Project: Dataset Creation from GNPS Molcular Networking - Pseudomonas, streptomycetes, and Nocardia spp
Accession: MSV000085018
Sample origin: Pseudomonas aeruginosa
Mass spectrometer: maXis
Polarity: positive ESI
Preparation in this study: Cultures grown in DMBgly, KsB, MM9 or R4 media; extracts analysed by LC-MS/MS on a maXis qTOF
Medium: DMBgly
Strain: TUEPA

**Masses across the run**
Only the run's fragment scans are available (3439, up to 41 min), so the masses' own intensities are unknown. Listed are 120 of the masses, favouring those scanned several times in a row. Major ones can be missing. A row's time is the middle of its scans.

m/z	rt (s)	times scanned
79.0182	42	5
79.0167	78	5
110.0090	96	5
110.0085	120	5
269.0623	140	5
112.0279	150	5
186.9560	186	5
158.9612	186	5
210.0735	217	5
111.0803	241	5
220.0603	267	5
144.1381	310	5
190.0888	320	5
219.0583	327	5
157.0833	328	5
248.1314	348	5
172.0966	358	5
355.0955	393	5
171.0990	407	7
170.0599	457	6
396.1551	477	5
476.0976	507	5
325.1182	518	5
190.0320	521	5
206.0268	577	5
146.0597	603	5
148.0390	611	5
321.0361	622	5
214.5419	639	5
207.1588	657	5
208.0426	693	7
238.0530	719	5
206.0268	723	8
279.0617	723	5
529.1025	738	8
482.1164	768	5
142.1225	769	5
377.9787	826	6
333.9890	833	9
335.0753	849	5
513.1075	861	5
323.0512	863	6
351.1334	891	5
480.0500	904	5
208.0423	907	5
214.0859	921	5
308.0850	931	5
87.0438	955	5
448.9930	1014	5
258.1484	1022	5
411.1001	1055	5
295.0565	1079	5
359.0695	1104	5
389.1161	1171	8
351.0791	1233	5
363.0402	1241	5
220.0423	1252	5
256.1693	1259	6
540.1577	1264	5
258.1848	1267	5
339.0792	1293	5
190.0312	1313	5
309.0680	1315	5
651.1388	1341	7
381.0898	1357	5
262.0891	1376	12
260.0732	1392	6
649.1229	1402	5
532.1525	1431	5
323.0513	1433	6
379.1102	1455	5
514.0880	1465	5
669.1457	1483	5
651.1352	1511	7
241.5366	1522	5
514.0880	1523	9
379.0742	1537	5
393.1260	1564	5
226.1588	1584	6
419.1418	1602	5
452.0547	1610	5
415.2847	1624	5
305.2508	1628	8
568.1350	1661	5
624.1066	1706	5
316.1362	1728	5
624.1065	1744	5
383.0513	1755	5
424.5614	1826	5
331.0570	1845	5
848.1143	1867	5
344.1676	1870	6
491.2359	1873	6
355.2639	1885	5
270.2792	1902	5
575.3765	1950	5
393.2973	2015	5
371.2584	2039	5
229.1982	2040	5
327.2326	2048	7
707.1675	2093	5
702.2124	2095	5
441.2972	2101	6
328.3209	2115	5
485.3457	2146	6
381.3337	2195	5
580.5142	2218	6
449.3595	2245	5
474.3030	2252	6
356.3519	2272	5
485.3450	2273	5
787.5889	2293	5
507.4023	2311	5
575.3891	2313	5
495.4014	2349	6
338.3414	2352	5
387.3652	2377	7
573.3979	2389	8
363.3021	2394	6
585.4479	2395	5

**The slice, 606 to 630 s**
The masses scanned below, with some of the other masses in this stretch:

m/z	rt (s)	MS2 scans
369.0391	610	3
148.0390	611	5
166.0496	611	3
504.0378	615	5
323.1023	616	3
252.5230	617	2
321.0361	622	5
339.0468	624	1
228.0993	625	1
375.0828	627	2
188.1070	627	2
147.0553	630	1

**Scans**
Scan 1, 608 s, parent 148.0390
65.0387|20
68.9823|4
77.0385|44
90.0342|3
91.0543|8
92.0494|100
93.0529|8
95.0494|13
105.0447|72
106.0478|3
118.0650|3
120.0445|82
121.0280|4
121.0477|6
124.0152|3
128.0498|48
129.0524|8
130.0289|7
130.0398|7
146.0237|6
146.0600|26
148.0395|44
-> Ion C8H6NO2+, likely [M+H]+ of C8H5NO2; structure open.
Chance of each structure for C8H5NO2 [M+H]+: Isatin, O=C1C(O)=Nc2ccccc21: 15%; 2-isocyanatobenzaldehyde, O=C=Nc1ccccc1C=O: 3%; not listed: 82%
Peaks: 65.0387 C5H5+ (loss of C3HNO2); 77.0385 C6H5+ (loss of C2HNO2); 92.0494 C6H6N+ (loss of C2O2); 120.0445 C7H6NO+ (loss of CO); 121.0280 C7H5O2+ (loss of HCN); 148.0395 C8H6NO2+ (precursor)

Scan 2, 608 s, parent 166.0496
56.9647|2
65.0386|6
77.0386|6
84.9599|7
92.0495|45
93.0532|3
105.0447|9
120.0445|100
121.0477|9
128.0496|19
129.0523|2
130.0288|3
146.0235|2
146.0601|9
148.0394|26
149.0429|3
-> Tentatively Formylanthranilic acid, O=CNc1ccccc1C(=O)O (C8H7NO3, [M+H]+).
Chance of each structure for C8H7NO3 [M+H]+: Formylanthranilic acid, O=CNc1ccccc1C(=O)O: 53%; 2-hydroxy-1,2-dihydro-3,1-benzoxazin-4-one, O=C1OC(O)Nc2ccccc21: 3%; not listed: 44%
Peaks: 65.0386 C5H5+ (loss of C3H3NO3); 77.0386 C6H5+ (loss of C2H3NO3); 92.0495 C6H6N+ (loss of C2H2O3); 120.0445 C7H6NO+ (loss of CH2O2); 148.0394 C8H6NO2+ (loss of H2O)

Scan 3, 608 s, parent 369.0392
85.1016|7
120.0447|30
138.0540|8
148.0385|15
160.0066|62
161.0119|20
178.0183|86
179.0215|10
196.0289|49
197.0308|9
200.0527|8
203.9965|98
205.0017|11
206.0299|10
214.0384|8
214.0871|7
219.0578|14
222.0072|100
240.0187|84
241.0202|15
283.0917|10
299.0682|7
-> By mass alone: 85.1016 C6H13+. No confident formula. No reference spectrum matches.

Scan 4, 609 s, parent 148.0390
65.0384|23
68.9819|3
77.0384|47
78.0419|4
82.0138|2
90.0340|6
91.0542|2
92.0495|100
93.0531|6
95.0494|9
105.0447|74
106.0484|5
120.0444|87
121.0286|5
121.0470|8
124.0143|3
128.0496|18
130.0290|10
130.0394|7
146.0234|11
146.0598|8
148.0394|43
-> Elutes with scan 2, and together they fit one molecule, C8H7NO3, as [M+H]+ there and [M+H-H2O]+ here. That would make the ion C8H6NO2+.
Chance of each structure for C8H5NO2 [M+H]+: Isatin, O=C1C(O)=Nc2ccccc21: 15%; 2-isocyanatobenzaldehyde, O=C=Nc1ccccc1C=O: 3%; not listed: 82%
Peaks: 65.0384 C5H5+ (loss of C3HNO2); 77.0384 C6H5+ (loss of C2HNO2); 90.0340 C6H4N+ (loss of C2H2O2); 92.0495 C6H6N+ (loss of C2O2); 120.0444 C7H6NO+ (loss of CO); 121.0286 C7H5O2+ (loss of HCN); 148.0394 C8H6NO2+ (precursor)

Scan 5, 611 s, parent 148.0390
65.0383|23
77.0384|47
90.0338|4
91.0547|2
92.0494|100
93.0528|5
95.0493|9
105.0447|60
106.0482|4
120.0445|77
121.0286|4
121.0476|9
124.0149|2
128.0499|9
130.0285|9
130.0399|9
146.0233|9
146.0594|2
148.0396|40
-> Appears at about the same time as scan 2, and together they fit one molecule, C8H7NO3, as [M+H]+ there and [M+H-H2O]+ here. The ion is then C8H6NO2+.
Chance of each structure for C8H5NO2 [M+H]+: Isatin, O=C1C(O)=Nc2ccccc21: 15%; 2-isocyanatobenzaldehyde, O=C=Nc1ccccc1C=O: 3%; not listed: 82%
Peaks: 65.0383 C5H5+ (loss of C3HNO2); 77.0384 C6H5+ (loss of C2HNO2); 90.0338 C6H4N+ (loss of C2H2O2); 92.0494 C6H6N+ (loss of C2O2); 120.0445 C7H6NO+ (loss of CO); 121.0286 C7H5O2+ (loss of HCN); 148.0396 C8H6NO2+ (precursor)

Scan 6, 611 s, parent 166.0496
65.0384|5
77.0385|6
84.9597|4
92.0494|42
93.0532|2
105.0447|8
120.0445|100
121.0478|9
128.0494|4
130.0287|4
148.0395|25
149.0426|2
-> Tentatively Formylanthranilic acid, O=CNc1ccccc1C(=O)O (C8H7NO3, [M+H]+).
Chance of each structure for C8H7NO3 [M+H]+: Formylanthranilic acid, O=CNc1ccccc1C(=O)O: 53%; 2-hydroxy-1,2-dihydro-3,1-benzoxazin-4-one, O=C1OC(O)Nc2ccccc21: 3%; not listed: 44%
Peaks: 65.0384 C5H5+ (loss of C3H3NO3); 77.0385 C6H5+ (loss of C2H3NO3); 92.0494 C6H6N+ (loss of C2H2O3); 120.0445 C7H6NO+ (loss of CH2O2); 148.0395 C8H6NO2+ (loss of H2O)

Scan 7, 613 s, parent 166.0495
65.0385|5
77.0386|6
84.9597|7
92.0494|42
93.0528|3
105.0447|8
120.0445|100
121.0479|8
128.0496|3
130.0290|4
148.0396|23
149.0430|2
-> Tentatively Formylanthranilic acid, O=CNc1ccccc1C(=O)O (C8H7NO3, [M+H]+).
Chance of each structure for C8H7NO3 [M+H]+: Formylanthranilic acid, O=CNc1ccccc1C(=O)O: 53%; 2-hydroxy-1,2-dihydro-3,1-benzoxazin-4-one, O=C1OC(O)Nc2ccccc21: 3%; not listed: 44%
Peaks: 65.0385 C5H5+ (loss of C3H3NO3); 77.0386 C6H5+ (loss of C2H3NO3); 92.0494 C6H6N+ (loss of C2H2O3); 120.0445 C7H6NO+ (loss of CH2O2); 148.0396 C8H6NO2+ (loss of H2O)

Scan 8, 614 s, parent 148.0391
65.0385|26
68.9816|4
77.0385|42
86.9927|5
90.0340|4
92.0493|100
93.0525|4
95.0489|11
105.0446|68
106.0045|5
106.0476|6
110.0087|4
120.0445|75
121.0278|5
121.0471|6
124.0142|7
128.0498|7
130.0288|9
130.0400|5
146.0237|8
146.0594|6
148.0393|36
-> Comes out with scan 2, and the two masses fit one molecule, C8H7NO3, as [M+H]+ there and [M+H-H2O]+ here. That would make the ion C8H6NO2+.
Chance of each structure for C8H5NO2 [M+H]+: Isatin, O=C1C(O)=Nc2ccccc21: 15%; 2-isocyanatobenzaldehyde, O=C=Nc1ccccc1C=O: 3%; not listed: 82%
Peaks: 65.0385 C5H5+ (loss of C3HNO2); 77.0385 C6H5+ (loss of C2HNO2); 90.0340 C6H4N+ (loss of C2H2O2); 92.0493 C6H6N+ (loss of C2O2); 120.0445 C7H6NO+ (loss of CO); 121.0278 C7H5O2+ (loss of HCN); 148.0393 C8H6NO2+ (precursor)

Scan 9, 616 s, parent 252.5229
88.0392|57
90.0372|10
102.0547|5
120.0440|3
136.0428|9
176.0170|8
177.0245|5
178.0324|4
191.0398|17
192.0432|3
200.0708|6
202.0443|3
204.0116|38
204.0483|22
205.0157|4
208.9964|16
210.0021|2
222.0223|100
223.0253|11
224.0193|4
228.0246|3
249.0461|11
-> No confident formula. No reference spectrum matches.

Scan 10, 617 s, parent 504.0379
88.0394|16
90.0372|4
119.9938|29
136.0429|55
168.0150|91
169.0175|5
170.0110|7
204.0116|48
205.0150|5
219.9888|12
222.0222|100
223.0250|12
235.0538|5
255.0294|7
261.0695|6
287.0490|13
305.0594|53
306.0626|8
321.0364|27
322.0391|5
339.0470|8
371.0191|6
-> By mass alone: 88.0394 C3H6NO2+. No confident formula. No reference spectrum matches.

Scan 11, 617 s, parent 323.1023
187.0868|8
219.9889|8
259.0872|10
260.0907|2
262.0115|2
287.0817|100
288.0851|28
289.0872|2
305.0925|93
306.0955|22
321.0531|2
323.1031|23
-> Ion C18H15N2O4+, likely [M+H]+ of C18H14N2O4; structure open.
Peaks: 187.0868 C11H11N2O+ (loss of C7H4O3); 259.0872 C17H11N2O+ (loss of CH2O2 + H2O); 287.0817 C18H11N2O2+ (loss of 2 H2O); 305.0925 C18H13N2O3+ (loss of H2O); 323.1031 C18H15N2O4+ (precursor)

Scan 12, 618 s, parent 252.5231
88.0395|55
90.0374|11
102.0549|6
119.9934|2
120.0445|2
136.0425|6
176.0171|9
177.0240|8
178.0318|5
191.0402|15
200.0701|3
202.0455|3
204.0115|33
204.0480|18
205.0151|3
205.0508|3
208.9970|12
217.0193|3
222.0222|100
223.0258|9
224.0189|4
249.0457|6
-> No confident formula. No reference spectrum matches.

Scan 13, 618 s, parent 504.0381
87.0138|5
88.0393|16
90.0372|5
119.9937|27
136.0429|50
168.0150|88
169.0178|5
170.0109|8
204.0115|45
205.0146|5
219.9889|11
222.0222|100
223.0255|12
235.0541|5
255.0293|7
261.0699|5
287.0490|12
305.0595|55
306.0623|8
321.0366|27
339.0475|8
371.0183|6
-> By mass alone: 88.0393 C3H6NO2+. No confident formula. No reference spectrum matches.

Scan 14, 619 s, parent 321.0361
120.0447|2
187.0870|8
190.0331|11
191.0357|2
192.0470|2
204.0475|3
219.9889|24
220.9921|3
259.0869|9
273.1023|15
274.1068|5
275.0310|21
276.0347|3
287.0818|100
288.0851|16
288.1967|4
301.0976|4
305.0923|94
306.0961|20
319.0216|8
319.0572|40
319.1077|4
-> Best ion formula, uncertain: C14H13N2O3S2+. This ion alone may not settle the call. Some main peaks are unassigned, so the spectrum may be mixed.

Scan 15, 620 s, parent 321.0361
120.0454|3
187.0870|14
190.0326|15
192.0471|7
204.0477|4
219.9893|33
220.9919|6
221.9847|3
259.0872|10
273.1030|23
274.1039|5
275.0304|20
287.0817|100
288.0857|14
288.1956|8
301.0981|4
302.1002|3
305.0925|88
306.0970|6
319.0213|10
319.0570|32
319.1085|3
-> Best ion formula, uncertain: C14H13N2O3S2+. This ion alone may not settle the call. Some main peaks are unassigned, so the spectrum may be mixed.

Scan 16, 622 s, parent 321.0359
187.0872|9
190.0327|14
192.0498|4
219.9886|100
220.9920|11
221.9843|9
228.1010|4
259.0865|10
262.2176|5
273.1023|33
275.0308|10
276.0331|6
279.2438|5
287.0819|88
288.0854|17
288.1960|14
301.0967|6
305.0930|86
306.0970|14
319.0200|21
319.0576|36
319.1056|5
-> The ion is C14H13N2O3S2+. This ion alone may not settle the call. Some main peaks are unassigned, so the spectrum may be mixed.

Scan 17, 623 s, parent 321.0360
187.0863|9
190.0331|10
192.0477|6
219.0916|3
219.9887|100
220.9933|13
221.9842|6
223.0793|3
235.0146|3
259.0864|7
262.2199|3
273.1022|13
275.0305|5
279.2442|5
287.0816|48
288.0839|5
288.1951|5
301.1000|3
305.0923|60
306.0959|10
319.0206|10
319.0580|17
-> The ion is C14H13N2O3S2+. This ion alone may not settle the call. Some main peaks are unassigned, so the spectrum may be mixed.

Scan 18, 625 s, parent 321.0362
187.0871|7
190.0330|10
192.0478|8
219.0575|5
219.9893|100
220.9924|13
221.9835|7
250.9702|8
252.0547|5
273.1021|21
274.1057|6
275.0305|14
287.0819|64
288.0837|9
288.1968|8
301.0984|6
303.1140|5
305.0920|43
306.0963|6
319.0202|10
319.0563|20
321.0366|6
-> The ion is C14H13N2O3S2+. This ion alone may not settle the call. Some main peaks are unassigned, so the spectrum may be mixed.

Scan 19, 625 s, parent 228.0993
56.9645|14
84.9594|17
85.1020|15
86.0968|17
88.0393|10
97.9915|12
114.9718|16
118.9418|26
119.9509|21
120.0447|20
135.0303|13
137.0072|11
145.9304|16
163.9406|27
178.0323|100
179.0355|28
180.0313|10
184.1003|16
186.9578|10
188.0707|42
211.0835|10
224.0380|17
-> By mass alone: 88.0393 C3H6NO2+, 86.0968 C5H12N+. Often a marker: 86.0968 (leucine or isoleucine immonium); isomers are possible. No confident formula. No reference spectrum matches.

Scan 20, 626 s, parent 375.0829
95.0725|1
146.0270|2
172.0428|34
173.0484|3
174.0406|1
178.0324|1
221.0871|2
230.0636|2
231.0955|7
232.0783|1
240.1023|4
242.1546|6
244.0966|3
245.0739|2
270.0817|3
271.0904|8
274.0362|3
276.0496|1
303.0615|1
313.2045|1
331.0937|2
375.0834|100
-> Ranked ion formulas (unconfirmed): C18H19N2O3S2+, score 0.54. The first would be C18H18N2O3S2 as [M+H]+. Assuming C18H19N2O3S2+: peaks explained: 331.0937 C17H19N2OS2+, 274.0362 C14H12NOS2+, 271.0904 C15H15N2OS+, 245.0739 C13H13N2OS+, 244.0966 C14H14NO3+, 240.1023 C15H14NO2+, 231.0955 C13H15N2S+, 230.0636 C13H12NOS+, 172.0428 C7H10NO2S+, 146.0270 C5H8NO2S+. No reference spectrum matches.

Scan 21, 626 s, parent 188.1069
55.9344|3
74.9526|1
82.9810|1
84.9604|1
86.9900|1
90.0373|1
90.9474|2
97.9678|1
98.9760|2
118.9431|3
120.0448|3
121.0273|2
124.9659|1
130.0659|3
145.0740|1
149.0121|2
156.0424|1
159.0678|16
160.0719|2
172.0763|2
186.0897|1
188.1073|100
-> Ion C12H14NO+, likely [M+H]+ of C12H13NO; structure open. Class: Quinolines and derivatives.
Chance of each structure for C12H13NO [M+H]+: 2-propylquinolin-4-ol, CCCc1cc(=O)c2ccccc2[nH]1: 38%; not listed: 62%
Peaks: 120.0448 C7H6NO+ (loss of C5H8); 130.0659 C9H8N+ (loss of C3H6O); 159.0678 C10H9NO+•; 172.0763 C11H10NO+ (loss of CH4); 188.1073 C12H14NO+ (precursor)

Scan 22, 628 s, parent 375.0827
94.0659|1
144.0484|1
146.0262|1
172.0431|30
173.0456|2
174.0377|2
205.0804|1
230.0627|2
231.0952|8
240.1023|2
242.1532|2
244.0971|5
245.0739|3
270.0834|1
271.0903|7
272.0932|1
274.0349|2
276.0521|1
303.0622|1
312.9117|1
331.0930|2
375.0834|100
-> Ranked ion formulas (unconfirmed): C18H19N2O3S2+, score 0.56. The first would be C18H18N2O3S2 as [M+H]+. Assuming C18H19N2O3S2+: fragment formulas: 331.0930 C17H19N2OS2+, 274.0349 C14H12NOS2+, 271.0903 C15H15N2OS+, 245.0739 C13H13N2OS+, 244.0971 C14H14NO3+, 240.1023 C15H14NO2+, 231.0952 C13H15N2S+, 230.0627 C13H12NOS+, 205.0804 C11H13N2S+, 174.0377 C10H8NS+, 172.0431 C7H10NO2S+, 146.0262 C5H8NO2S+, 144.0484 C6H10NOS+. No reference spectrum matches.

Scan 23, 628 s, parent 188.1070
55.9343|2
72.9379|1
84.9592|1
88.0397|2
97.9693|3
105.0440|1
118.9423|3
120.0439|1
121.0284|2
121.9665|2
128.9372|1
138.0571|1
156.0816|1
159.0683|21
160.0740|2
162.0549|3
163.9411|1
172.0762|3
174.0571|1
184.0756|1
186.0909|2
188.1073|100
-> Ion C12H14NO+, likely [M+H]+ of C12H13NO; structure open. Class: Quinolines and derivatives.
Chance of each structure for C12H13NO [M+H]+: 2-propylquinolin-4-ol, CCCc1cc(=O)c2ccccc2[nH]1: 38%; not listed: 62%
Peaks: 120.0439 C7H6NO+ (loss of C5H8); 156.0816 C11H10N+ (loss of CH4O); 159.0683 C10H9NO+•; 172.0762 C11H10NO+ (loss of CH4); 188.1073 C12H14NO+ (precursor)

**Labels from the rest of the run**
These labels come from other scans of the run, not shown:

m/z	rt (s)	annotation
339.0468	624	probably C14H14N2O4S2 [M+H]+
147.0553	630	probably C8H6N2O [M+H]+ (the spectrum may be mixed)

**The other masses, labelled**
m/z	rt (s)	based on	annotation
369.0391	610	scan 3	unassigned
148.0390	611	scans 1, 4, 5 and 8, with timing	probably [M+H-H2O]+ of the molecule that gives 166.0496 (tentatively Formylanthranilic acid)
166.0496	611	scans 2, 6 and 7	tentatively Formylanthranilic acid, C8H7NO3 [M+H]+
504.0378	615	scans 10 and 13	unassigned
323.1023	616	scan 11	probably C18H14N2O4 [M+H]+
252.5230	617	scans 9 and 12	unassigned
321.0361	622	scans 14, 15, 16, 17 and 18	tentatively C14H13N2O3S2+ (the spectrum may be mixed)
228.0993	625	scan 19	unassigned
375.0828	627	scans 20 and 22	unassigned
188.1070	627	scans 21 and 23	probably C12H13NO [M+H]+

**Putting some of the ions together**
- At 611 s, 2 masses probably come from one molecule, tentatively Formylanthranilic acid (C8H7NO3): 166.0496 [M+H]+ and 148.0390 [M+H-H2O]+.